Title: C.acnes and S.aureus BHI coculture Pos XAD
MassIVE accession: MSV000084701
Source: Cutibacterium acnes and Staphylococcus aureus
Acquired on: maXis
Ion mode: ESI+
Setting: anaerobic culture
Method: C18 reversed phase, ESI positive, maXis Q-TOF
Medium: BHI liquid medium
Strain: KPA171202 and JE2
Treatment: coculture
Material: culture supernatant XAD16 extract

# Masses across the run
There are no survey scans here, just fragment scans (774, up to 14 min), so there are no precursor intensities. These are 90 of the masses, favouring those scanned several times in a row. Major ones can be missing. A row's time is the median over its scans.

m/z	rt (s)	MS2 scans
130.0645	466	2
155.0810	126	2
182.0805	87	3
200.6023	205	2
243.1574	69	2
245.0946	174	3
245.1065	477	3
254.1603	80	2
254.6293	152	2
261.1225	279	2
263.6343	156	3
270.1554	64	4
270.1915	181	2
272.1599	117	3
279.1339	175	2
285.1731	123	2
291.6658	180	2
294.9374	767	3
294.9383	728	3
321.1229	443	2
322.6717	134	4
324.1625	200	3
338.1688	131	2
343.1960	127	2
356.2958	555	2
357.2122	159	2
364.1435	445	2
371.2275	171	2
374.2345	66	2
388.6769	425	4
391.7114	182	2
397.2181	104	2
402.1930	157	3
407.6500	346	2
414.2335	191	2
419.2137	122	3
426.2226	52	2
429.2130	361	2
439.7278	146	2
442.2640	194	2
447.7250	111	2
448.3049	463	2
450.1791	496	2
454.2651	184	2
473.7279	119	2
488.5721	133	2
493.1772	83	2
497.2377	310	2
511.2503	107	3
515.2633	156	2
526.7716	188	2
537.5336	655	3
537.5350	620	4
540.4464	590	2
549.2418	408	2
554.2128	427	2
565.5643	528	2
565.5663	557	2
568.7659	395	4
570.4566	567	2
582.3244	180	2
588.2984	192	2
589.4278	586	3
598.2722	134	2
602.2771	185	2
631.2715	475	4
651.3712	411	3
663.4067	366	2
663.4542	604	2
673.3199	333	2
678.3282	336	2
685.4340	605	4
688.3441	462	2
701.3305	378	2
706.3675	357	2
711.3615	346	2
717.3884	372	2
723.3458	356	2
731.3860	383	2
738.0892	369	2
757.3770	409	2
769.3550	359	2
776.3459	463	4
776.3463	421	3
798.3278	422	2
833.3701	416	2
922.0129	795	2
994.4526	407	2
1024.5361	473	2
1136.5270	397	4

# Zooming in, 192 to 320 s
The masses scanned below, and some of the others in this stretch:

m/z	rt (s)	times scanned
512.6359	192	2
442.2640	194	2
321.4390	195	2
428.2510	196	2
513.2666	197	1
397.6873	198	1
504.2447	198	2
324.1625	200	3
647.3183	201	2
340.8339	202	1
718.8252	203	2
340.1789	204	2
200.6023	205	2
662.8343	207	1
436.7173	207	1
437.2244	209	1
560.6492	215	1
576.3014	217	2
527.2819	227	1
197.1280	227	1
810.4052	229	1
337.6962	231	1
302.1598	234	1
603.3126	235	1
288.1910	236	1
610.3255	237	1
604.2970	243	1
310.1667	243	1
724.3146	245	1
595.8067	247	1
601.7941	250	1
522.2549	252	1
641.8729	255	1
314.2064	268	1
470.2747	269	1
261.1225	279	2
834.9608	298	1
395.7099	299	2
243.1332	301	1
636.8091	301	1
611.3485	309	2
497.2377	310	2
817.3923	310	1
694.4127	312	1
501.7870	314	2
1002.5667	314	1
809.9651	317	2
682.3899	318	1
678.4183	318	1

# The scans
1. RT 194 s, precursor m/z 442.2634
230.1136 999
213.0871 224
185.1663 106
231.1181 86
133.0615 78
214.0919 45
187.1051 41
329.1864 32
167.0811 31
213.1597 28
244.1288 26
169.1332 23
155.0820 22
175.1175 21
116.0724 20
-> Ion C20H36N5O6+, likely [M+H]+ of C20H35N5O6; structure open.
Structure candidates for C20H35N5O6 [M+H]+, most likely first:
CCC(C)C(N)C(=O)NC(C(=O)N1CCCC1C(=O)NC(CC(N)=O)C(=O)O)C(C)C (in silico), p=10%
CC(C)CC(N)C(=O)NC(C(=O)N1CCCC1C(=O)NC(CC(N)=O)C(=O)O)C(C)C (in silico), p=7%
none of these, p=83%
Fragment ions:
230.1136: C9H16N3O4+
213.0871: C9H13N2O4+

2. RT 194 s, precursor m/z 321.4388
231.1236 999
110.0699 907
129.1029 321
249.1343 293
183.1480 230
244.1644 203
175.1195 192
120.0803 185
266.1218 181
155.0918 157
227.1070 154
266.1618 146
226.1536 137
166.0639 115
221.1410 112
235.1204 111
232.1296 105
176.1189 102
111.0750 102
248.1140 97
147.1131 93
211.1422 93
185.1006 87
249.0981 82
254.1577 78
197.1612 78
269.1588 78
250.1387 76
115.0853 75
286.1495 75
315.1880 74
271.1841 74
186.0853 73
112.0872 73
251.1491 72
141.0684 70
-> Small ions: 120.0803 C8H10N+, 115.0853 C5H11N2O+. No confident formula. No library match.

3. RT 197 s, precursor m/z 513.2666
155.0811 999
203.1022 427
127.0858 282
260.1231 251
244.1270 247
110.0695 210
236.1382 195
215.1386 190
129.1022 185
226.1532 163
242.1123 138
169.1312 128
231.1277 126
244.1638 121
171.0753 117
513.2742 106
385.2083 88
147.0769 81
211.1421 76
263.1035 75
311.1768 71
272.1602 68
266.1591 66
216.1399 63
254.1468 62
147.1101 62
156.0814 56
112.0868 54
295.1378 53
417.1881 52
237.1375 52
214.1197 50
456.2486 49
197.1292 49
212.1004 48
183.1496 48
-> Small ions: 171.0753 C7H11N2O3+, 129.1022 C6H13N2O+. No confident formula. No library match.

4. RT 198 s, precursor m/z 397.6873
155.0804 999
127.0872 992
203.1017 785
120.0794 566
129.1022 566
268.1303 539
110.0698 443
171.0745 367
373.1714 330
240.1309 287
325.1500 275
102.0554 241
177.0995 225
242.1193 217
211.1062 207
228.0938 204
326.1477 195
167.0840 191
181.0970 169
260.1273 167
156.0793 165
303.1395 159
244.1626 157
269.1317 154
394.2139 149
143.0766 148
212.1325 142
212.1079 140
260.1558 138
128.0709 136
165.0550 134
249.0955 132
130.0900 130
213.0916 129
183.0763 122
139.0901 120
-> Small ions: 129.1022 C6H13N2O+, 128.0709 C6H10NO2+, 102.0554 C4H8NO2+. No confident formula. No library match.

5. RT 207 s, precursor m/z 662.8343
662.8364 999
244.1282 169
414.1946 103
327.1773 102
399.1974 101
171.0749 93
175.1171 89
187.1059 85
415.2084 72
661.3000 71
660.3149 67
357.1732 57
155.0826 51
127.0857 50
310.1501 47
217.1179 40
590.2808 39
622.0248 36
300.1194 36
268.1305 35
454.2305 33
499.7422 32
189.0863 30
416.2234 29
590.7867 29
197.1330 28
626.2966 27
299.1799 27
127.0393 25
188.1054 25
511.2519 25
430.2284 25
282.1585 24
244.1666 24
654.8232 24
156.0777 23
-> Small ions: 127.0393 C6H7O3+. No confident formula. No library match.

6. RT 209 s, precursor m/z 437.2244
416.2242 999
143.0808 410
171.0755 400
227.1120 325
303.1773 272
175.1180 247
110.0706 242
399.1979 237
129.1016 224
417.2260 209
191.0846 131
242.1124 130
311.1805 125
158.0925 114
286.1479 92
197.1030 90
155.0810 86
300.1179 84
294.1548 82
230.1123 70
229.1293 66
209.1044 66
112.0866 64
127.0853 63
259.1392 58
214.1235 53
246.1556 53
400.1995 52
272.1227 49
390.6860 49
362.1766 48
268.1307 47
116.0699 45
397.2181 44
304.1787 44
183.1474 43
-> Small ions: 171.0755 C7H11N2O3+, 143.0808 C6H11N2O2+, 110.0706 C5H8N3+. No confident formula. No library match.

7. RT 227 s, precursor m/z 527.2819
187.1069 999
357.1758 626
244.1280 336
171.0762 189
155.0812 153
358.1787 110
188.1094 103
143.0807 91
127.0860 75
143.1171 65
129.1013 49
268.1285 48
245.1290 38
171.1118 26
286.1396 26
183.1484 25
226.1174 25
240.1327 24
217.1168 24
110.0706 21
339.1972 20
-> Ion C23H39N6O8+, likely [M+H]+ of C23H38N6O8; structure open.
Fragment ions:
357.1758: C15H25N4O6+
268.1285: C12H18N3O4+
244.1280: C10H18N3O4+
187.1069: C8H15N2O3+
171.0762: C7H11N2O3+
155.0812: C7H11N2O2+
143.1171: C7H15N2O+
143.0807: C6H11N2O2+
129.1013: C6H13N2O+
127.0860: C6H11N2O+

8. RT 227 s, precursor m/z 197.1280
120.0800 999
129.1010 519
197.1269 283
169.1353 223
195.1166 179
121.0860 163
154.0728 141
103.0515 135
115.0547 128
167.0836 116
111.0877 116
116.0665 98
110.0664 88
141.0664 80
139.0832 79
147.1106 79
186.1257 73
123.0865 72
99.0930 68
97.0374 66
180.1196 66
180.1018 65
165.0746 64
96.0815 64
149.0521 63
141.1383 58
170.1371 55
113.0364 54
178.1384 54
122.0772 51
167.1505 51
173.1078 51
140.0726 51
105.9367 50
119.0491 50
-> Best ion formula, uncertain: C10H17N2O2+.
Fragment ions:
197.1269: C10H17N2O2+ (precursor)
180.1018: C10H14NO2+ loss of NH3
154.0728: C7H10N2O2+•
141.1383: C8H17N2+ loss of C2O2
141.0664: C6H9N2O2+ loss of C4H8
129.1010: C6H13N2O+ loss of C4H4O
120.0800: C8H10N+ loss of C2H7NO2
119.0491: C8H7O+
115.0547: C9H7+
96.0815: C6H10N+

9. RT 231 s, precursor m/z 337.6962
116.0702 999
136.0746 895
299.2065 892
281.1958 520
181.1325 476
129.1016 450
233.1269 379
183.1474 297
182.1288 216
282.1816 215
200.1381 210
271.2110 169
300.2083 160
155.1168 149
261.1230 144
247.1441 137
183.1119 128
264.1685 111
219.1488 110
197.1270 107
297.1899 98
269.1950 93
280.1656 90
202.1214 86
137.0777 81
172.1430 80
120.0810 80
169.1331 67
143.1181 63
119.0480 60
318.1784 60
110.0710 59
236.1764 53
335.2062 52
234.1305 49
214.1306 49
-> Small ions: 120.0810 C8H10N+, 116.0702 C5H10NO2+. No confident formula. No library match.

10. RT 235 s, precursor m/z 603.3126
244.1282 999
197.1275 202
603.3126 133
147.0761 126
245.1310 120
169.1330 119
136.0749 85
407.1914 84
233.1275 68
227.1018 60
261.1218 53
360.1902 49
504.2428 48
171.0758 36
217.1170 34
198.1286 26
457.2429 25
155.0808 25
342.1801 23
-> [M+H]+ of C29H42N6O8; probably CC(C)C(N)C(=O)N1CCCC1C(=O)NC(Cc1ccc(O)cc1)C(=O)N1CCCC1C(=O)NC(CCC(N)=O)C(=O)O or a near isomer. Class: Polypeptides.
Fragment ions:
603.3126: C29H43N6O8+ (precursor)
504.2428: C24H34N5O7+ loss of C5H9NO
407.1914: C19H27N4O6+
360.1902: C19H26N3O4+
261.1218: C14H17N2O3+
244.1282: C10H18N3O4+
233.1275: C13H17N2O2+
197.1275: C10H17N2O2+
169.1330: C9H17N2O+
147.0761: C5H11N2O3+
136.0749: C8H10NO+

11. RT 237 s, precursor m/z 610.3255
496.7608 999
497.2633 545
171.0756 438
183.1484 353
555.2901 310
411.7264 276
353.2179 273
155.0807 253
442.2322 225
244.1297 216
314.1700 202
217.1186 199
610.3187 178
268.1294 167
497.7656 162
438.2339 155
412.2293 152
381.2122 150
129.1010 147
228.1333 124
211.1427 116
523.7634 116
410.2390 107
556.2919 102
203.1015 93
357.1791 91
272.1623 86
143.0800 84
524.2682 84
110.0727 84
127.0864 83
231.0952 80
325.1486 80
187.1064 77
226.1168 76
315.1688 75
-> Small ions: 171.0756 C7H11N2O3+, 127.0864 C6H11N2O+. No confident formula. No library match.

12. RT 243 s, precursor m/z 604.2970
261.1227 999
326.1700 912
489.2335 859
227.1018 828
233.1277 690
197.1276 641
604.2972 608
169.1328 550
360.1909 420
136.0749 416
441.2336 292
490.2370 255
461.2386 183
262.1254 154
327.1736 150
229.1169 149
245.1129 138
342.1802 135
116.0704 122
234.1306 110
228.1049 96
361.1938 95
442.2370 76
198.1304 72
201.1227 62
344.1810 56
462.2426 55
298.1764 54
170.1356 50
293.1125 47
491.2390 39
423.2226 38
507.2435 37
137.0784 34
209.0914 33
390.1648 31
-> [M+H]+ of C29H41N5O9; probably beta-casochemotide-1, CC(C)C(NC(=O)C1CCCN1C(=O)C(N)Cc1ccc(O)cc1)C(=O)NC(CCC(=O)O)C(=O)N1CCCC1C(=O)O or a near isomer. Class: Polypeptides.
Fragment ions:
604.2972: C29H42N5O9+ (precursor)
489.2335: C24H33N4O7+
461.2386: C23H33N4O6+
441.2336: C20H33N4O7+
360.1909: C19H26N3O4+
344.1810: C15H26N3O6+
342.1802: C19H24N3O3+
326.1700: C15H24N3O5+
293.1125: C14H17N2O5+
261.1227: C14H17N2O3+
245.1129: C10H17N2O5+
233.1277: C13H17N2O2+
229.1169: C10H17N2O4+
227.1018: C10H15N2O4+
201.1227: C9H17N2O3+
197.1276: C10H17N2O2+
169.1328: C9H17N2O+
136.0749: C8H10NO+
116.0704: C5H10NO2+

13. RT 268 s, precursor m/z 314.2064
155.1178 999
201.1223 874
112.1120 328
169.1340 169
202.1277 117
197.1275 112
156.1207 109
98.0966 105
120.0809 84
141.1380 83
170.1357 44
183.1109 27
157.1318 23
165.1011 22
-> Ion C15H28N3O4+, likely [M+H]+ of C15H27N3O4; structure open. Class: Carboxylic acids and derivatives.
Fragment ions:
201.1223: C9H17N2O3+
197.1275: C10H17N2O2+
169.1340: C9H17N2O+
155.1178: C8H15N2O+
141.1380: C8H17N2+
120.0809: C8H10N+
112.1120: C7H14N+
98.0966: C6H12N+

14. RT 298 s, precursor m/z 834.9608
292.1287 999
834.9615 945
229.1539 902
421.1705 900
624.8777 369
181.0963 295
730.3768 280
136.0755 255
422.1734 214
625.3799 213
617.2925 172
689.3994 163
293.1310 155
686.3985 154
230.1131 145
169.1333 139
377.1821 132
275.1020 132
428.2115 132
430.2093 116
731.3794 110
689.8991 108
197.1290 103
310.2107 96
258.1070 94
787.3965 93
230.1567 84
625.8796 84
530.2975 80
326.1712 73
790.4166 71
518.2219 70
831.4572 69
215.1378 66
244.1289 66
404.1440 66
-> Small ions: 169.1333 C9H17N2O+, 136.0755 C8H10NO+. No confident formula. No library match.

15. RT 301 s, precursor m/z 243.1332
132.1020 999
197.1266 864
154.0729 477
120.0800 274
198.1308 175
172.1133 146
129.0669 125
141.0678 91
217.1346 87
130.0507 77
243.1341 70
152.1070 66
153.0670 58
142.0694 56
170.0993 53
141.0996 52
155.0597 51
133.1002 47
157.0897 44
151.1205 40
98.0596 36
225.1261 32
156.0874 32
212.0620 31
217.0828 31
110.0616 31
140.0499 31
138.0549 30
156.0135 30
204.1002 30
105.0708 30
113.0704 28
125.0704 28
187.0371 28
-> Ion C11H19N2O4+, likely [M+H]+ of C11H18N2O4; structure open. Class: Carboxylic acids and derivatives.
Structure candidates for C11H18N2O4 [M+H]+, most likely first:
Pyroglutamylleucine, CC(C)CC(NC(=O)C1CCC(=O)N1)C(=O)O, p=9%
PyroglutamylIsoleucine, CCC(C)C(NC(=O)C1CCC(=O)N1)C(=O)O, p=4%
none of these, p=87%
Fragment ions:
243.1341: C11H19N2O4+ (precursor)
197.1266: C10H17N2O2+ loss of CH2O2
155.0597: C10H7N2+
154.0729: C7H10N2O2+•
152.1070: C9H14NO+ loss of C2H5NO3
133.1002: C10H13+
132.1020: C6H14NO2+
120.0800: C8H10N+

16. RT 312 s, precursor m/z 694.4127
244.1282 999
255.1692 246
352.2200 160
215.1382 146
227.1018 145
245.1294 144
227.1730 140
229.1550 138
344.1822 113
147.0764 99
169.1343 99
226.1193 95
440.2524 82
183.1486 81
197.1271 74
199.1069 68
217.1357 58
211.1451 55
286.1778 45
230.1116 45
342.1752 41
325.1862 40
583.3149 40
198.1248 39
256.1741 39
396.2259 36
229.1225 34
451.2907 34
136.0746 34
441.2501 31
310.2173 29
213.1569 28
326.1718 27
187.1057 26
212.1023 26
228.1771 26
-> Ion C33H56N7O9+, likely [M+H]+ of C33H55N7O9; structure open.
Fragment ions:
440.2524: C25H34N3O4+
255.1692: C13H23N2O3+
229.1550: C11H21N2O3+
215.1382: C10H19N2O3+
199.1069: C9H15N2O3+
197.1271: C10H17N2O2+
183.1486: C10H19N2O+
147.0764: C5H11N2O3+

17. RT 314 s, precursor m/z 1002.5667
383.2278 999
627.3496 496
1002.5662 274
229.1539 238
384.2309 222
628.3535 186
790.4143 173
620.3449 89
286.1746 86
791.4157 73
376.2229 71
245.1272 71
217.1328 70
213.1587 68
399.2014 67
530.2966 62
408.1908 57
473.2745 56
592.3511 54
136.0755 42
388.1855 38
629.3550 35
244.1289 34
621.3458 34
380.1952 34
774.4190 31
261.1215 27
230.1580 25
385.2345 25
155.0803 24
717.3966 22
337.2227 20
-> Ion C52H76N9O11+, likely [M+H]+ of C52H75N9O11; structure open.
Fragment ions:
1002.5662: C52H76N9O11+ (precursor)
286.1746: C13H24N3O4+
245.1272: C14H17N2O2+
229.1539: C11H21N2O3+
217.1328: C13H17N2O+
213.1587: C11H21N2O2+
136.0755: C8H10NO+

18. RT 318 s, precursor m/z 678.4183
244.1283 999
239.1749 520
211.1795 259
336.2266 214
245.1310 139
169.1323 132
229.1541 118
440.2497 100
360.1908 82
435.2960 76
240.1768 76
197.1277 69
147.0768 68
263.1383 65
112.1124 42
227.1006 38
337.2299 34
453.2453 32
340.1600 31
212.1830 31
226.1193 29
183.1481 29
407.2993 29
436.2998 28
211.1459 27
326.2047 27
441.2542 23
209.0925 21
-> Best ion formula, uncertain: C33H56N7O8+.
Fragment ions:
440.2497: C20H34N5O6+
336.2266: C18H30N3O3+
263.1383: C14H19N2O3+
239.1749: C13H23N2O2+
229.1541: C11H21N2O3+
211.1795: C12H23N2O+
197.1277: C10H17N2O2+
169.1323: C9H17N2O+
147.0768: C5H11N2O3+
112.1124: C7H14N+

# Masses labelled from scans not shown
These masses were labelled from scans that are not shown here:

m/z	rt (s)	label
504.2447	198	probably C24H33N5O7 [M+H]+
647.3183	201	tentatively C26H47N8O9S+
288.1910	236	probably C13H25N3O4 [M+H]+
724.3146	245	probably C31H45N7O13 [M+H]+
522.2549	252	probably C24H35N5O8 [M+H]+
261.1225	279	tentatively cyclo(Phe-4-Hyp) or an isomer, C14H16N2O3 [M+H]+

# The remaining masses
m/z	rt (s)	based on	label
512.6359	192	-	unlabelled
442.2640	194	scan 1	probably C20H35N5O6 [M+H]+
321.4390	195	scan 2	unlabelled
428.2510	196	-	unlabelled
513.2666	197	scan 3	unlabelled
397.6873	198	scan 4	unlabelled
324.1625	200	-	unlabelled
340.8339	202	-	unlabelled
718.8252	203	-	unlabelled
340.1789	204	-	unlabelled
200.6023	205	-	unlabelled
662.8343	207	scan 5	unlabelled
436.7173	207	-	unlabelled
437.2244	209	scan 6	unlabelled
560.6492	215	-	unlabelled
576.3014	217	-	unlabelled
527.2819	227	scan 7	probably C23H38N6O8 [M+H]+
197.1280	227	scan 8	tentatively C10H17N2O2+
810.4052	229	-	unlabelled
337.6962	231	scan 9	unlabelled
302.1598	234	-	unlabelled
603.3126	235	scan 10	likely CC(C)C(N)C(=O)N1CCCC1C(=O)NC(Cc1ccc(O)cc1)C(=O)N1CCCC1C(=O)NC(CCC(N)=O)C(=O)O or an isomer, C29H42N6O8 [M+H]+
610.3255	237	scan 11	unlabelled
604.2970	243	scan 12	likely beta-casochemotide-1 or an isomer, C29H41N5O9 [M+H]+
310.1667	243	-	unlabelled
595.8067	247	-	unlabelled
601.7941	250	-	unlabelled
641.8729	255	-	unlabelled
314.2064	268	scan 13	probably C15H27N3O4 [M+H]+
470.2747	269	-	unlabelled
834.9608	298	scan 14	unlabelled
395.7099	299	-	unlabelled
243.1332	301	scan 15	probably C11H18N2O4 [M+H]+
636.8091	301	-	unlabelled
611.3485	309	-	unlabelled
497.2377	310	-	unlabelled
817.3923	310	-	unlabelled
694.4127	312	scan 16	probably C33H55N7O9 [M+H]+
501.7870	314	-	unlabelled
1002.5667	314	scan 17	probably C52H75N9O11 [M+H]+
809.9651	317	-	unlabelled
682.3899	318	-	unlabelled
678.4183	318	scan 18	tentatively C33H56N7O8+